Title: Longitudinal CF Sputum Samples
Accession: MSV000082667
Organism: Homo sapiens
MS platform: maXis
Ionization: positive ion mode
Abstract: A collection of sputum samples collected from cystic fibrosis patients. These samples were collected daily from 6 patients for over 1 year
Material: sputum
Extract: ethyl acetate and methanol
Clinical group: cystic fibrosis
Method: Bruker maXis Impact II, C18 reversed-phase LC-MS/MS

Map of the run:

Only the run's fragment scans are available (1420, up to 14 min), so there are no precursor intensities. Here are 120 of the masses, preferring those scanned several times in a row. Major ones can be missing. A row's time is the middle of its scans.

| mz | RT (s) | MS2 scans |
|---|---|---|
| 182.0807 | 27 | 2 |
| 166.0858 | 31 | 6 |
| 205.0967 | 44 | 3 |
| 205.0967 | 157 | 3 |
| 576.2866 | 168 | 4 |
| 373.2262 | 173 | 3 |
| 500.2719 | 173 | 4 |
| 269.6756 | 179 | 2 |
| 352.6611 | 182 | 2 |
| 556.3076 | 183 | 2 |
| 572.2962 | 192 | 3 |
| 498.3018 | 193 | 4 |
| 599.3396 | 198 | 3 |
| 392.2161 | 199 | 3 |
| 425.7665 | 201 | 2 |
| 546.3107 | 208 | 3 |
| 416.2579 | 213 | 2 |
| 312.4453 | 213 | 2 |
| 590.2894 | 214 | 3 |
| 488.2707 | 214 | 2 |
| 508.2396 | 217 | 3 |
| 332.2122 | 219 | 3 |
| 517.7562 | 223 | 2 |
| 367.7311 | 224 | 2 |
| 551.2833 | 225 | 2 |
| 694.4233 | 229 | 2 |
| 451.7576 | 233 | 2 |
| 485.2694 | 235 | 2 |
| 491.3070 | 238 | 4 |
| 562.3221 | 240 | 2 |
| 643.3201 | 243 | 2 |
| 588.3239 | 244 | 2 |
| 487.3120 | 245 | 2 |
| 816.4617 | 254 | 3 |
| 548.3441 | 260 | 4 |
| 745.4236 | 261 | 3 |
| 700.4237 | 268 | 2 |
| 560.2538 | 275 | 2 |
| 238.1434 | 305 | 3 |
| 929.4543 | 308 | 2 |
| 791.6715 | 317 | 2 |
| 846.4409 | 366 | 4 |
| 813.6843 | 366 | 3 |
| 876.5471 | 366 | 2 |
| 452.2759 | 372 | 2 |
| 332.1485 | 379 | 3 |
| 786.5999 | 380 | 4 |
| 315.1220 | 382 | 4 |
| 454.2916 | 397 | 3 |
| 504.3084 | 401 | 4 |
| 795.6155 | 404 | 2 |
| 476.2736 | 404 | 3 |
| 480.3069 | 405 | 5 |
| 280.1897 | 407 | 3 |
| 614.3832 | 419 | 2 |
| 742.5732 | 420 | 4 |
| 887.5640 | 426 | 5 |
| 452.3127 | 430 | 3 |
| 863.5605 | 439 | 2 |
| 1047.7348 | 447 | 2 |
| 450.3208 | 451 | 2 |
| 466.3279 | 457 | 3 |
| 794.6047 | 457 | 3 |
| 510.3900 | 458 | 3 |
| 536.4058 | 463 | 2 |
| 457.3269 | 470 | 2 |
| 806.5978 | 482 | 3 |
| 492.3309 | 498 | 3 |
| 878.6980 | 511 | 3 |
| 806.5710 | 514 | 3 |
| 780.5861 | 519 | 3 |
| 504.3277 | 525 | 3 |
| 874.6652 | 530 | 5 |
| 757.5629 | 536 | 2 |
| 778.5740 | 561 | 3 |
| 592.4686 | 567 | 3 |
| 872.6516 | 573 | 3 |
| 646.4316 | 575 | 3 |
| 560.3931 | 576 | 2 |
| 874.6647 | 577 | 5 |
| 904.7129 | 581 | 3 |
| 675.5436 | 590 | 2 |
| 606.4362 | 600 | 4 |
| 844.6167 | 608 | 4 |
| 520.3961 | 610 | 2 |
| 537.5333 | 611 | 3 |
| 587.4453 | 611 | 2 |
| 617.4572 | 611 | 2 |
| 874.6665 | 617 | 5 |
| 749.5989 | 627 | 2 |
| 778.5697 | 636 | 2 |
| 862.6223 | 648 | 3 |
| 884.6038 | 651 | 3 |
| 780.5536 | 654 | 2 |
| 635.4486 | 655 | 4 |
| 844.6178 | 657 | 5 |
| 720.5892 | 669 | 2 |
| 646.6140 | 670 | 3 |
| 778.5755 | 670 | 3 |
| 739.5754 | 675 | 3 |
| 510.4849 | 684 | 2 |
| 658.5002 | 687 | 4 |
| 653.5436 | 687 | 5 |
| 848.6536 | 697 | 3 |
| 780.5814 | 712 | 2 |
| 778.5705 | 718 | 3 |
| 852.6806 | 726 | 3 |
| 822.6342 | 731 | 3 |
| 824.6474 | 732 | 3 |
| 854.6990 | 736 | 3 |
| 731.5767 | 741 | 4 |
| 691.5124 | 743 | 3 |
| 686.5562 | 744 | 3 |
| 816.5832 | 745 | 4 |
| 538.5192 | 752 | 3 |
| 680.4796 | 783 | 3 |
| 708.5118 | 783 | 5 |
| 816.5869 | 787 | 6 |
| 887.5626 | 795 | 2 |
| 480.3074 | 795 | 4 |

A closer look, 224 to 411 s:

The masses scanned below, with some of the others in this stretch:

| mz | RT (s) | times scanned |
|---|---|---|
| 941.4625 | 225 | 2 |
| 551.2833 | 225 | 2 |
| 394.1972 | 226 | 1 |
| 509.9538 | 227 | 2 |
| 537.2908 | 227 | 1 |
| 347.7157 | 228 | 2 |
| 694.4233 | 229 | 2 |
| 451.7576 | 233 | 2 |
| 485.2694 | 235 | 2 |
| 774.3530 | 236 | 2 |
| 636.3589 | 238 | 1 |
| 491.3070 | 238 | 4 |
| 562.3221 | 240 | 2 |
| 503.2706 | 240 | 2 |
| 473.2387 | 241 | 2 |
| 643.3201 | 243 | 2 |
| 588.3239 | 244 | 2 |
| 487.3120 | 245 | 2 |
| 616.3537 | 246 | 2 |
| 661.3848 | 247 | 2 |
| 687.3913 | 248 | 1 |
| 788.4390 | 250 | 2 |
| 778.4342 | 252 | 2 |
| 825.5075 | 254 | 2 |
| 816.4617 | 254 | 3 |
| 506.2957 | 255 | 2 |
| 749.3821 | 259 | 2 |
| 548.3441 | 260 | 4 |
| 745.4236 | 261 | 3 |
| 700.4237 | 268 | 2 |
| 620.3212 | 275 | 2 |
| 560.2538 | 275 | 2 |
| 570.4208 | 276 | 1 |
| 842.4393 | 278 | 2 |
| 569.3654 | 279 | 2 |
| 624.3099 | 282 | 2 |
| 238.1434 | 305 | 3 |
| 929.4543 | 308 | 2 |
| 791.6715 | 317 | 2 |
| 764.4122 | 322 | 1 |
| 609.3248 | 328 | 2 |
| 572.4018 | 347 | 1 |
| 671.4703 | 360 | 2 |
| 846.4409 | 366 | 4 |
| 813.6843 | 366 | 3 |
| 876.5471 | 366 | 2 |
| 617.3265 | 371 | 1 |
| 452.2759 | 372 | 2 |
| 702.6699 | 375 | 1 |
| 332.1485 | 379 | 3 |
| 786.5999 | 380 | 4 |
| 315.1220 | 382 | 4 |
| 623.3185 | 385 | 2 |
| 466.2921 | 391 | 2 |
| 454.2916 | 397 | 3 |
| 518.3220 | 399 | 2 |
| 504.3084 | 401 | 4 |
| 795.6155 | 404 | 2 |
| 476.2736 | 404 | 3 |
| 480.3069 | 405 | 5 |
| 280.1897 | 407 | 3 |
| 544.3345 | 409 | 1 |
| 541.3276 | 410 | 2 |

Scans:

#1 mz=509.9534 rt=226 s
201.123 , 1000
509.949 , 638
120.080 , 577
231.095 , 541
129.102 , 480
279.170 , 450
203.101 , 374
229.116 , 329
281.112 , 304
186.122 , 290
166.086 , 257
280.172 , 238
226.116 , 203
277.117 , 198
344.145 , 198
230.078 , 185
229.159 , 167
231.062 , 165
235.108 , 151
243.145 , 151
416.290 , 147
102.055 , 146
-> Fragments with one fitting formula: 120.080 C8H10N+, 102.055 C4H8NO2+.

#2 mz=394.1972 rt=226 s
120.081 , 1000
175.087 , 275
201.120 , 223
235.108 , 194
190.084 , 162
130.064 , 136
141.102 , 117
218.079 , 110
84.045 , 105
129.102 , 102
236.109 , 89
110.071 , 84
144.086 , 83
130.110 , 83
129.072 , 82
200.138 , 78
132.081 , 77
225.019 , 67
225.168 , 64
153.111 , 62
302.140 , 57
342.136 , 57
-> Tentatively Asp-Leu-Phe, CC(C)CC(NC(=O)C(N)CC(=O)O)C(=O)NC(Cc1ccccc1)C(=O)O or a related isomer (C19H27N3O6, [M+H]+). This scan alone may not settle the call. (p = 0.52).
Peak formulas, by exact mass:
84.045: C4H6NO+
110.071: C5H8N3+
120.081: C8H10N+
129.102: C6H13N2O+
130.064: C9H8N+
132.081: C9H10N+
141.102: C7H13N2O+
190.084: C11H12NO2+
200.138: C9H18N3O2+
218.079: C12H12NO3+
235.108: C12H15N2O3+

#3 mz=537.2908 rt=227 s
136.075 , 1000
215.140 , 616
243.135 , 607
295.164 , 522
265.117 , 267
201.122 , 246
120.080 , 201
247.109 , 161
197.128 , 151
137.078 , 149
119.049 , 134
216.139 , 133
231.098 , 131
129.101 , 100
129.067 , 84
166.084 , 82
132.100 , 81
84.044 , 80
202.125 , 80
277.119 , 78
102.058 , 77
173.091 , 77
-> Ion C26H41N4O8+, likely [M+H]+ of C26H40N4O8; structure open. (p = 0.97). Likely class: Polypeptides.
Peak formulas, by exact mass:
84.044: C4H6NO+
119.049: C8H7O+
120.080: C8H10N+
129.067: C5H9N2O2+
129.101: C6H13N2O+
136.075: C8H10NO+
173.091: C7H13N2O3+
197.128: C10H17N2O2+
201.122: C9H17N2O3+
231.098: C9H15N2O5+
243.135: C11H19N2O4+
265.117: C13H17N2O4+
295.164: C15H23N2O4+

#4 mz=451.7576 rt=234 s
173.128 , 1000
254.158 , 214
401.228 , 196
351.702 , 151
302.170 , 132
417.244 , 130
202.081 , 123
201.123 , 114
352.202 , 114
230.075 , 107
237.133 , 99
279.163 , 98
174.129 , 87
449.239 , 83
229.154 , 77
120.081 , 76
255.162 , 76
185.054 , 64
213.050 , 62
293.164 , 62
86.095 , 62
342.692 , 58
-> Fragments with one fitting formula: 120.081 C8H10N+, 86.095 C5H12N+.

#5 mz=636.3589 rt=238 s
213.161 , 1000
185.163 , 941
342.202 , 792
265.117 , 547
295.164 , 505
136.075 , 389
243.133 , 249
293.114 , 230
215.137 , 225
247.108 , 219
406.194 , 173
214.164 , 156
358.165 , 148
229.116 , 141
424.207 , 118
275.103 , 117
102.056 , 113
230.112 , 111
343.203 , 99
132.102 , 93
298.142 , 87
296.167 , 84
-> Ion C31H50N5O9+, likely [M+H]+ of C31H49N5O9; structure open. (p = 0.99).
Peak formulas, by exact mass:
132.102: C6H14NO2+
136.075: C8H10NO+
185.163: C10H21N2O+
213.161: C11H21N2O2+
230.112: C9H16N3O4+
243.133: C11H19N2O4+
247.108: C13H15N2O3+
265.117: C13H17N2O4+
295.164: C15H23N2O4+
298.142: C18H20NO3+
358.165: C20H24NO5+
424.207: C20H30N3O7+

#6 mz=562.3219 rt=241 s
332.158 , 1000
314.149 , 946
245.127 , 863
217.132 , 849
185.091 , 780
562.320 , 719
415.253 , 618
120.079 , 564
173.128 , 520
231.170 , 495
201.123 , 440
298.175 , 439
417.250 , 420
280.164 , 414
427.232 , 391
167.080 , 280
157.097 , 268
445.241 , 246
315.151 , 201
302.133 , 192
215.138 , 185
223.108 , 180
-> Ion C28H44N5O7+, likely [M+H]+ of C28H43N5O7; structure open. (p = 1.00). Likely class: Polypeptides.
Candidates for C28H43N5O7 [M+H]+, with the chance of each:
CCC(C)C(NC(=O)C(CO)NC(=O)C1CCCN1C(=O)C(N)Cc1ccccc1)C(=O)NC(C(=O)O)C(C)C (in silico): 0.07
CC(C)CC(NC(=O)C(CO)NC(=O)C1CCCN1C(=O)C(N)Cc1ccccc1)C(=O)NC(C(=O)O)C(C)C (in silico): 0.05
not listed: 0.88
Peak formulas, by exact mass:
120.079: C8H10N+
157.097: C7H13N2O2+
167.080: C8H11N2O2+
173.128: C8H17N2O2+
185.091: C8H13N2O3+
201.123: C9H17N2O3+
215.138: C10H19N2O3+
217.132: C13H17N2O+
223.108: C11H15N2O3+
231.170: C11H23N2O3+
245.127: C14H17N2O2+
280.164: C14H22N3O3+
298.175: C14H24N3O4+
302.133: C12H20N3O6+
314.149: C17H20N3O3+
415.253: C19H35N4O6+
427.232: C23H31N4O4+
445.241: C23H33N4O5+
562.320: precursor

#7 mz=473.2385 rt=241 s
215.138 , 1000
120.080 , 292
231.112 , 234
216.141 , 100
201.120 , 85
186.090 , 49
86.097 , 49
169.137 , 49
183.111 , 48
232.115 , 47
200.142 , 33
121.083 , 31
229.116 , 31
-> Ion formula C24H33N4O6+; adduct and structure open. (p = 0.93).
Peak formulas, by exact mass:
86.097: C5H12N+
120.080: C8H10N+
183.111: C9H15N2O2+
186.090: C12H12NO+
215.138: C10H19N2O3+
231.112: C13H15N2O2+

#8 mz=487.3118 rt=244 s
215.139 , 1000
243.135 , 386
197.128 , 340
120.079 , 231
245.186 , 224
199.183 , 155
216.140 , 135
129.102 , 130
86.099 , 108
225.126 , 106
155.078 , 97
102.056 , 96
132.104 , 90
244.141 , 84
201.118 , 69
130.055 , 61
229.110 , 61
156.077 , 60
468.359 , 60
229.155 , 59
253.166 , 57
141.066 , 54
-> Ion C23H43N4O7+, likely [M+H]+ of C23H42N4O7; structure open. (p = 0.95).
Peak formulas, by exact mass:
102.056: C4H8NO2+
120.079: C8H10N+
129.102: C6H13N2O+
141.066: C6H9N2O2+
197.128: C10H17N2O2+
215.139: C10H19N2O3+
225.126: C16H17O+
229.155: C11H21N2O3+
243.135: C11H19N2O4+
245.186: C12H25N2O3+
253.166: C12H21N4O2+

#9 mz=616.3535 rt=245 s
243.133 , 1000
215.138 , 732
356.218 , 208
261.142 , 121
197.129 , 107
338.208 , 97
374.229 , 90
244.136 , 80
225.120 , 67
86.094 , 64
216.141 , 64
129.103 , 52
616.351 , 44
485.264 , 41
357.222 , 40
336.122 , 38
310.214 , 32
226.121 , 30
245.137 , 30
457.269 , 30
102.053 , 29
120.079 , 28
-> Ion C28H50N5O10+, likely [M+H]+ of C28H49N5O10; structure open. (p = 0.96).
Peak formulas, by exact mass:
197.129: C10H17N2O2+
215.138: C10H19N2O3+
243.133: C11H19N2O4+
261.142: C11H21N2O5+
356.218: C17H30N3O5+
485.264: C27H37N2O6+
616.351: precursor

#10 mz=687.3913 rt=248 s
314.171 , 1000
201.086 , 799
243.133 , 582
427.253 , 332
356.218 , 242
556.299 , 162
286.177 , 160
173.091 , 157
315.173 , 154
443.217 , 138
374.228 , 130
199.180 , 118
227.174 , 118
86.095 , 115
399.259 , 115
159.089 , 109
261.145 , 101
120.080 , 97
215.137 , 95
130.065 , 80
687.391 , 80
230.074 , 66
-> Ion C31H55N6O11+, likely [M+H]+ of C31H54N6O11; structure open. (p = 0.97).
Peak formulas, by exact mass:
86.095: C5H12N+
120.080: C8H10N+
130.065: C9H8N+
173.091: C7H13N2O3+
199.180: C11H23N2O+
215.137: C10H19N2O3+
227.174: C12H23N2O2+
314.171: C14H24N3O5+
687.391: precursor

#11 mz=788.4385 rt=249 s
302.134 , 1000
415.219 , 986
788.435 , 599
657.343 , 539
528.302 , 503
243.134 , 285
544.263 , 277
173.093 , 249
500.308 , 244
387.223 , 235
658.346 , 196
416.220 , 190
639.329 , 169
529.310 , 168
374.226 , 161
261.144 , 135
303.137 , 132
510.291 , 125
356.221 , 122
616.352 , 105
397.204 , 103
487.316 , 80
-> Ion C35H62N7O13+, likely [M+H]+ of C35H61N7O13; structure open. (p = 0.93). Likely class: Carboxylic acids and derivatives.
Peak formulas, by exact mass:
544.263: C23H38N5O10+
788.435: precursor

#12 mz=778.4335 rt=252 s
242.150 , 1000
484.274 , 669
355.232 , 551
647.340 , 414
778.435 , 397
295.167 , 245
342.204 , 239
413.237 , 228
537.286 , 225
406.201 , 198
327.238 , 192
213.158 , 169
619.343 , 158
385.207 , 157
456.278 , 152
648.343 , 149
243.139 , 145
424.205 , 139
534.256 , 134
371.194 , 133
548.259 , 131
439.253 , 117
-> Ion C37H60N7O11+, likely [M+H]+ of C37H59N7O11; structure open. (p = 0.90).
Peak formulas, by exact mass:
213.158: C11H21N2O2+
327.238: C16H31N4O3+
534.256: C25H36N5O8+
548.259: C27H38N3O9+
778.435: precursor

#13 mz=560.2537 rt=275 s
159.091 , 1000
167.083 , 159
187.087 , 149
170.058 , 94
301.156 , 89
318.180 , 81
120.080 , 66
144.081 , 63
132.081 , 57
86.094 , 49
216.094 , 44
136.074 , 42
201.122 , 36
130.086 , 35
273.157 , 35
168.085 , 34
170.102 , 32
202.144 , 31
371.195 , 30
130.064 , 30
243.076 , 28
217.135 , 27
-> Ion C27H38N5O6S+, likely [M+H]+ of C27H37N5O6S; structure open. This scan alone may not settle the call. (p = 0.74).
Peak formulas, by exact mass:
120.080: C8H10N+
132.081: C9H10N+
136.074: C8H10NO+
144.081: C10H10N+
159.091: C10H11N2+
187.087: C11H11N2O+
318.180: C17H24N3O3+

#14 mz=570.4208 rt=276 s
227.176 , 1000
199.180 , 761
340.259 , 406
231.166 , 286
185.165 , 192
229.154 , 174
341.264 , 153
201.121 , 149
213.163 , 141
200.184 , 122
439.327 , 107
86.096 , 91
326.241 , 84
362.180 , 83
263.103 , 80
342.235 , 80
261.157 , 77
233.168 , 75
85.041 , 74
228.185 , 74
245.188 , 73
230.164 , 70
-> Tentative composition C29H56N5O6+. (p = 0.59).
Candidates for C29H55N5O6 [M+H]+, with the chance of each:
CC(C)CC(N)C(=O)NC(C(=O)NC(CC(C)C)C(=O)NC(CC(C)C)C(=O)NC(CC(C)C)C(=O)O)C(C)C: 0.08
CCC(C)C(N)C(=O)NC(C(=O)NC(C(=O)NC(C(=O)NC(C(=O)O)C(C)C)C(C)CC)C(C)CC)C(C)CC: 0.06
CCC(C)C(N)C(=O)NC(C(=O)NC(C(=O)NC(C(=O)NC(C(=O)O)C(C)CC)C(C)CC)C(C)CC)C(C)C: 0.04
CCC(C)C(NC(=O)C(N)CC(C)C)C(=O)NC(C(=O)NC(C(=O)NC(C(=O)O)C(C)C)C(C)CC)C(C)CC (in silico): 0.04
not listed: 0.78
Peak formulas, by exact mass:
86.096: C5H12N+
185.165: C10H21N2O+
199.180: C11H23N2O+
201.121: C9H17N2O3+
213.163: C16H21+
227.176: C12H23N2O2+
229.154: C11H21N2O3+
230.164: C14H20N3+
245.188: C17H25O+
261.157: C15H21N2O2+
263.103: C13H15N2O4+
340.259: C18H34N3O3+

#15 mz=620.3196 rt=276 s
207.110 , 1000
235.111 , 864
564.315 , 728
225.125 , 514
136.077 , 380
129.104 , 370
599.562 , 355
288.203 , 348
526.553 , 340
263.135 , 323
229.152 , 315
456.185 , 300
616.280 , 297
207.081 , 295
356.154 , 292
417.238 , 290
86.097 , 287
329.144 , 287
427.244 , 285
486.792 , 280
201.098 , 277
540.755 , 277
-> Neutral losses: C8H13NO5 to 417.238. Fragments with one fitting formula: 86.097 C5H12N+.

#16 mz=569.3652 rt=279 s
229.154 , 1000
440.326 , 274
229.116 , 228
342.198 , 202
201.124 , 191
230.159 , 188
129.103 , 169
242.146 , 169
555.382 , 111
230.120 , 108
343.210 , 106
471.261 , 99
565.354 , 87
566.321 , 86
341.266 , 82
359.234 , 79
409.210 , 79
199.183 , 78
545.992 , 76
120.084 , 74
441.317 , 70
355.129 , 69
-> Tentative composition C27H49N6O7+. This scan alone may not settle the call. (p = 0.80).
Peak formulas, by exact mass:
129.103: C6H13N2O+
201.124: C9H17N2O3+
229.116: C10H17N2O4+
229.154: C11H21N2O3+
242.146: C6H20N5O5+
342.198: C11H28N5O7+

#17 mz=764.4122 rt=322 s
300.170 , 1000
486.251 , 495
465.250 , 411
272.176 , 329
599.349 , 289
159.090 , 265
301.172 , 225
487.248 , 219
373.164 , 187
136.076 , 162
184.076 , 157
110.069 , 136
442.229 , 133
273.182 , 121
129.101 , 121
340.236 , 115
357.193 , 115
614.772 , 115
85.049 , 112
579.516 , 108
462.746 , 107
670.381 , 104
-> Tentative composition C43H54N7O6+. (p = 0.81).
Candidates for C43H53N7O6 [M+H]+, with the chance of each:
CCC(C)C(NC(=O)C(N)Cc1c[nH]c2ccccc12)C(=O)NC(Cc1c[nH]c2ccccc12)C(=O)NC(CC(C)C)C(=O)NC(Cc1ccccc1)C(=O)O (in silico): 0.08
CC(C)CC(NC(=O)C(CC(C)C)NC(=O)C(Cc1c[nH]c2ccccc12)NC(=O)C(Cc1ccccc1)NC(=O)C(N)Cc1c[nH]c2ccccc12)C(=O)O: 0.07
CCC(C)C(NC(=O)C(N)Cc1c[nH]c2ccccc12)C(=O)NC(Cc1ccccc1)C(=O)NC(CC(C)C)C(=O)NC(Cc1c[nH]c2ccccc12)C(=O)O (in silico): 0.05
not listed: 0.80
Peak formulas, by exact mass:
129.101: C6H13N2O+
136.076: C8H10NO+
159.090: C10H11N2+
300.170: C17H22N3O2+
340.236: C21H30N3O+

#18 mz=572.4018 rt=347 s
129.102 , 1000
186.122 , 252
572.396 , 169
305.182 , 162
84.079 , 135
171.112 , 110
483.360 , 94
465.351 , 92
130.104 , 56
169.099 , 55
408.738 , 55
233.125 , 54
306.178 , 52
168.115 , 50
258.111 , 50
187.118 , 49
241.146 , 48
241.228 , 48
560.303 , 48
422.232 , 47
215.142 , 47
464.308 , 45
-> Tentative composition C28H54N5O7+. This scan alone may not settle the call. (p = 0.76).
Peak formulas, by exact mass:
84.079: C5H10N+
129.102: C6H13N2O+
171.112: C8H15N2O2+
186.122: C8H16N3O2+
187.118: C7H15N4O2+
215.142: C15H19O+
241.228: C14H29N2O+
258.111: C15H16NO3+
465.351: C23H49N2O7+
572.396: precursor

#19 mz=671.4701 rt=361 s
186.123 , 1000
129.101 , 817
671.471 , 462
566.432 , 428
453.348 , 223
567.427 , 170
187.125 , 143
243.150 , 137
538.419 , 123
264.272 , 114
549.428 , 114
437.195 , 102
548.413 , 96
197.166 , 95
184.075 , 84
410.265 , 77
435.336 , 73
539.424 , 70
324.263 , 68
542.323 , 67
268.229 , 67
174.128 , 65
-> Ion C33H63N6O8+, likely [M+H]+ of C33H62N6O8; structure open. (p = 0.76).
Peak formulas, by exact mass:
129.101: C6H13N2O+
174.128: C12H16N+
186.123: C8H16N3O2+
243.150: C15H19N2O+
324.263: C18H34N3O2+
410.265: C21H36N3O5+
453.348: C22H49N2O7+
566.432: C28H60N3O8+
567.427: C27H59N4O8+
671.471: precursor

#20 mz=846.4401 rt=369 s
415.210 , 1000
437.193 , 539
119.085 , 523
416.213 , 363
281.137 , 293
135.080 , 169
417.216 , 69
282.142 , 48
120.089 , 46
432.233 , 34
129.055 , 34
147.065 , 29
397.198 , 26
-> Tentative composition C48H64NO12+. Another ion of the same compound would help confirm this. (p = 0.64).
Peak formulas, by exact mass:
119.085: C9H11+
135.080: C9H11O+
281.137: C15H21O5+
415.210: C24H31O6+
437.193: C26H29O6+

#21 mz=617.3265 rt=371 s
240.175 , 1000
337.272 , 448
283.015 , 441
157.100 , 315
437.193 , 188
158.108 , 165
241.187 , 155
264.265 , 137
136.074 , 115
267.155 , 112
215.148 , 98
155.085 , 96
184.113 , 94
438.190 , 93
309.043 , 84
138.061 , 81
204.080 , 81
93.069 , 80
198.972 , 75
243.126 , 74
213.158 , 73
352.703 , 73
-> Fragments with one fitting formula: 155.085 C12H11+.

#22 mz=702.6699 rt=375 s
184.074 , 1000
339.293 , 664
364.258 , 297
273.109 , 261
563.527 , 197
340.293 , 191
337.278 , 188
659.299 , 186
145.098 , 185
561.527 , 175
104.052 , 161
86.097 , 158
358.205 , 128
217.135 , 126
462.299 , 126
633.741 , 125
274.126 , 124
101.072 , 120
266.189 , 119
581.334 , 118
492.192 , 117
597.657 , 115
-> Fragments with one fitting formula: 86.097 C5H12N+.

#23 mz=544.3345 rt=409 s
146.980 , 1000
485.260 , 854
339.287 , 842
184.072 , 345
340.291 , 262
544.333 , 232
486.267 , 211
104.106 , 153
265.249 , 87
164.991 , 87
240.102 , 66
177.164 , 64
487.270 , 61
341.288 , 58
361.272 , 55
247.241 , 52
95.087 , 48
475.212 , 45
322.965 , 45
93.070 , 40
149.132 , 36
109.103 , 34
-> Ion formula C26H52NNaO7P+; adduct and structure open. (p = 1.00). Likely class: Glycerophospholipids.
Peak formulas, by exact mass:
93.070: C7H9+
104.106: C5H14NO+
146.980: C2H5NaO4P+
164.991: C2H7NaO5P+
177.164: C13H21+
247.241: C18H31+
265.249: C16H34NaO+
485.260: C23H43NaO7P+
544.333: precursor

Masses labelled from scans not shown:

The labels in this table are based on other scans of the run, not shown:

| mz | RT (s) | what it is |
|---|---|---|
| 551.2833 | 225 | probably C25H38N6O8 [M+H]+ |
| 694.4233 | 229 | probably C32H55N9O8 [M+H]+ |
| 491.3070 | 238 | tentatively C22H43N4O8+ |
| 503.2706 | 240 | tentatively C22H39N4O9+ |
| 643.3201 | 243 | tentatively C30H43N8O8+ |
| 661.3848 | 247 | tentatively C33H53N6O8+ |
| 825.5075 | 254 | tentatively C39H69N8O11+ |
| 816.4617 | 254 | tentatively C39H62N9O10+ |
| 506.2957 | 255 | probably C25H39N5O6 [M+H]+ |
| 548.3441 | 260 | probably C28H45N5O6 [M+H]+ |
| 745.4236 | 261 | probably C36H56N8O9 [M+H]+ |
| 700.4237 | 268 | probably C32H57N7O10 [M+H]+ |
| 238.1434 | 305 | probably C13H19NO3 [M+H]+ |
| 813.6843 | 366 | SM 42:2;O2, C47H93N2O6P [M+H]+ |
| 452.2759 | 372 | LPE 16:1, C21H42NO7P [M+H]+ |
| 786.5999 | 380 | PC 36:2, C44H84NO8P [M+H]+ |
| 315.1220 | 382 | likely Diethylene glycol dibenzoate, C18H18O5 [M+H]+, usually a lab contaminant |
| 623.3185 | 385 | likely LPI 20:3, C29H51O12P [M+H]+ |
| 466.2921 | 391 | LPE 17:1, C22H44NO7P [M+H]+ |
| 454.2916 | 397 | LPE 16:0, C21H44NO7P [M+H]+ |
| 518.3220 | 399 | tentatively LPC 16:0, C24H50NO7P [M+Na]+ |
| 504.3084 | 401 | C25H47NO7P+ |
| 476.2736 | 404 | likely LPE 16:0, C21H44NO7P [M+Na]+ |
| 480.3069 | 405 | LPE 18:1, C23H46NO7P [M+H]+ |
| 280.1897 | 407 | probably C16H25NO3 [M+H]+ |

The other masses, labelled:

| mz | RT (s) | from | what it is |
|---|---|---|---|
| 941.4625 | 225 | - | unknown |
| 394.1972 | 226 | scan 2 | tentatively Asp-Leu-Phe or an isomer, C19H27N3O6 [M+H]+ |
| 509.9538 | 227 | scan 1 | unknown |
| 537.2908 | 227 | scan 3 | probably C26H40N4O8 [M+H]+ |
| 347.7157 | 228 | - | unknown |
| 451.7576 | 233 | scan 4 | unknown |
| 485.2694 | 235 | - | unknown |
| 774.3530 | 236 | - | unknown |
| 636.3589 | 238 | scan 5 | probably C31H49N5O9 [M+H]+ |
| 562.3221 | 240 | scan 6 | probably C28H43N5O7 [M+H]+ |
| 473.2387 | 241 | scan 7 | C24H33N4O6+ |
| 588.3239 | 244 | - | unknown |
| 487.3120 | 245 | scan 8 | probably C23H42N4O7 [M+H]+ |
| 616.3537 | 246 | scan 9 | probably C28H49N5O10 [M+H]+ |
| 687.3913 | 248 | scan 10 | probably C31H54N6O11 [M+H]+ |
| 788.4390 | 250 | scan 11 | probably C35H61N7O13 [M+H]+ |
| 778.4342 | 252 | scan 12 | probably C37H59N7O11 [M+H]+ |
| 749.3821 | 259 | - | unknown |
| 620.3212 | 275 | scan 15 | unknown |
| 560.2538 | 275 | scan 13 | probably C27H37N5O6S [M+H]+ |
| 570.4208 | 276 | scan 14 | tentatively C29H56N5O6+ |
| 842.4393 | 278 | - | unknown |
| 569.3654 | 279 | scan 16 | tentatively C27H49N6O7+ |
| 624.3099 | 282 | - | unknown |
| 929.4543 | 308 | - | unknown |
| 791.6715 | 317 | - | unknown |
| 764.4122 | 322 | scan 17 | tentatively C43H54N7O6+ |
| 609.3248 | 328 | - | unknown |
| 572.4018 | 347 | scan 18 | tentatively C28H54N5O7+ |
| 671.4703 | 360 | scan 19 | probably C33H62N6O8 [M+H]+ |
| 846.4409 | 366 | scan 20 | tentatively C48H64NO12+ |
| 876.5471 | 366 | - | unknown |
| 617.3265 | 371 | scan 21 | unknown |
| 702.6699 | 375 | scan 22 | unknown |
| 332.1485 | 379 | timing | probably [M+NH4]+ of the molecule that gives 315.1220 (likely Diethylene glycol dibenzoate), usually a lab contaminant |
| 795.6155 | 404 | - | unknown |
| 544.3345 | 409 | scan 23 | C26H52NNaO7P+ |
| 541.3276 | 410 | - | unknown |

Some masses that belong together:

- At 382 s, 2 masses probably come from one molecule, likely Diethylene glycol dibenzoate (C18H18O5), usually a lab contaminant: 315.1220 [M+H]+ and 332.1485 [M+NH4]+.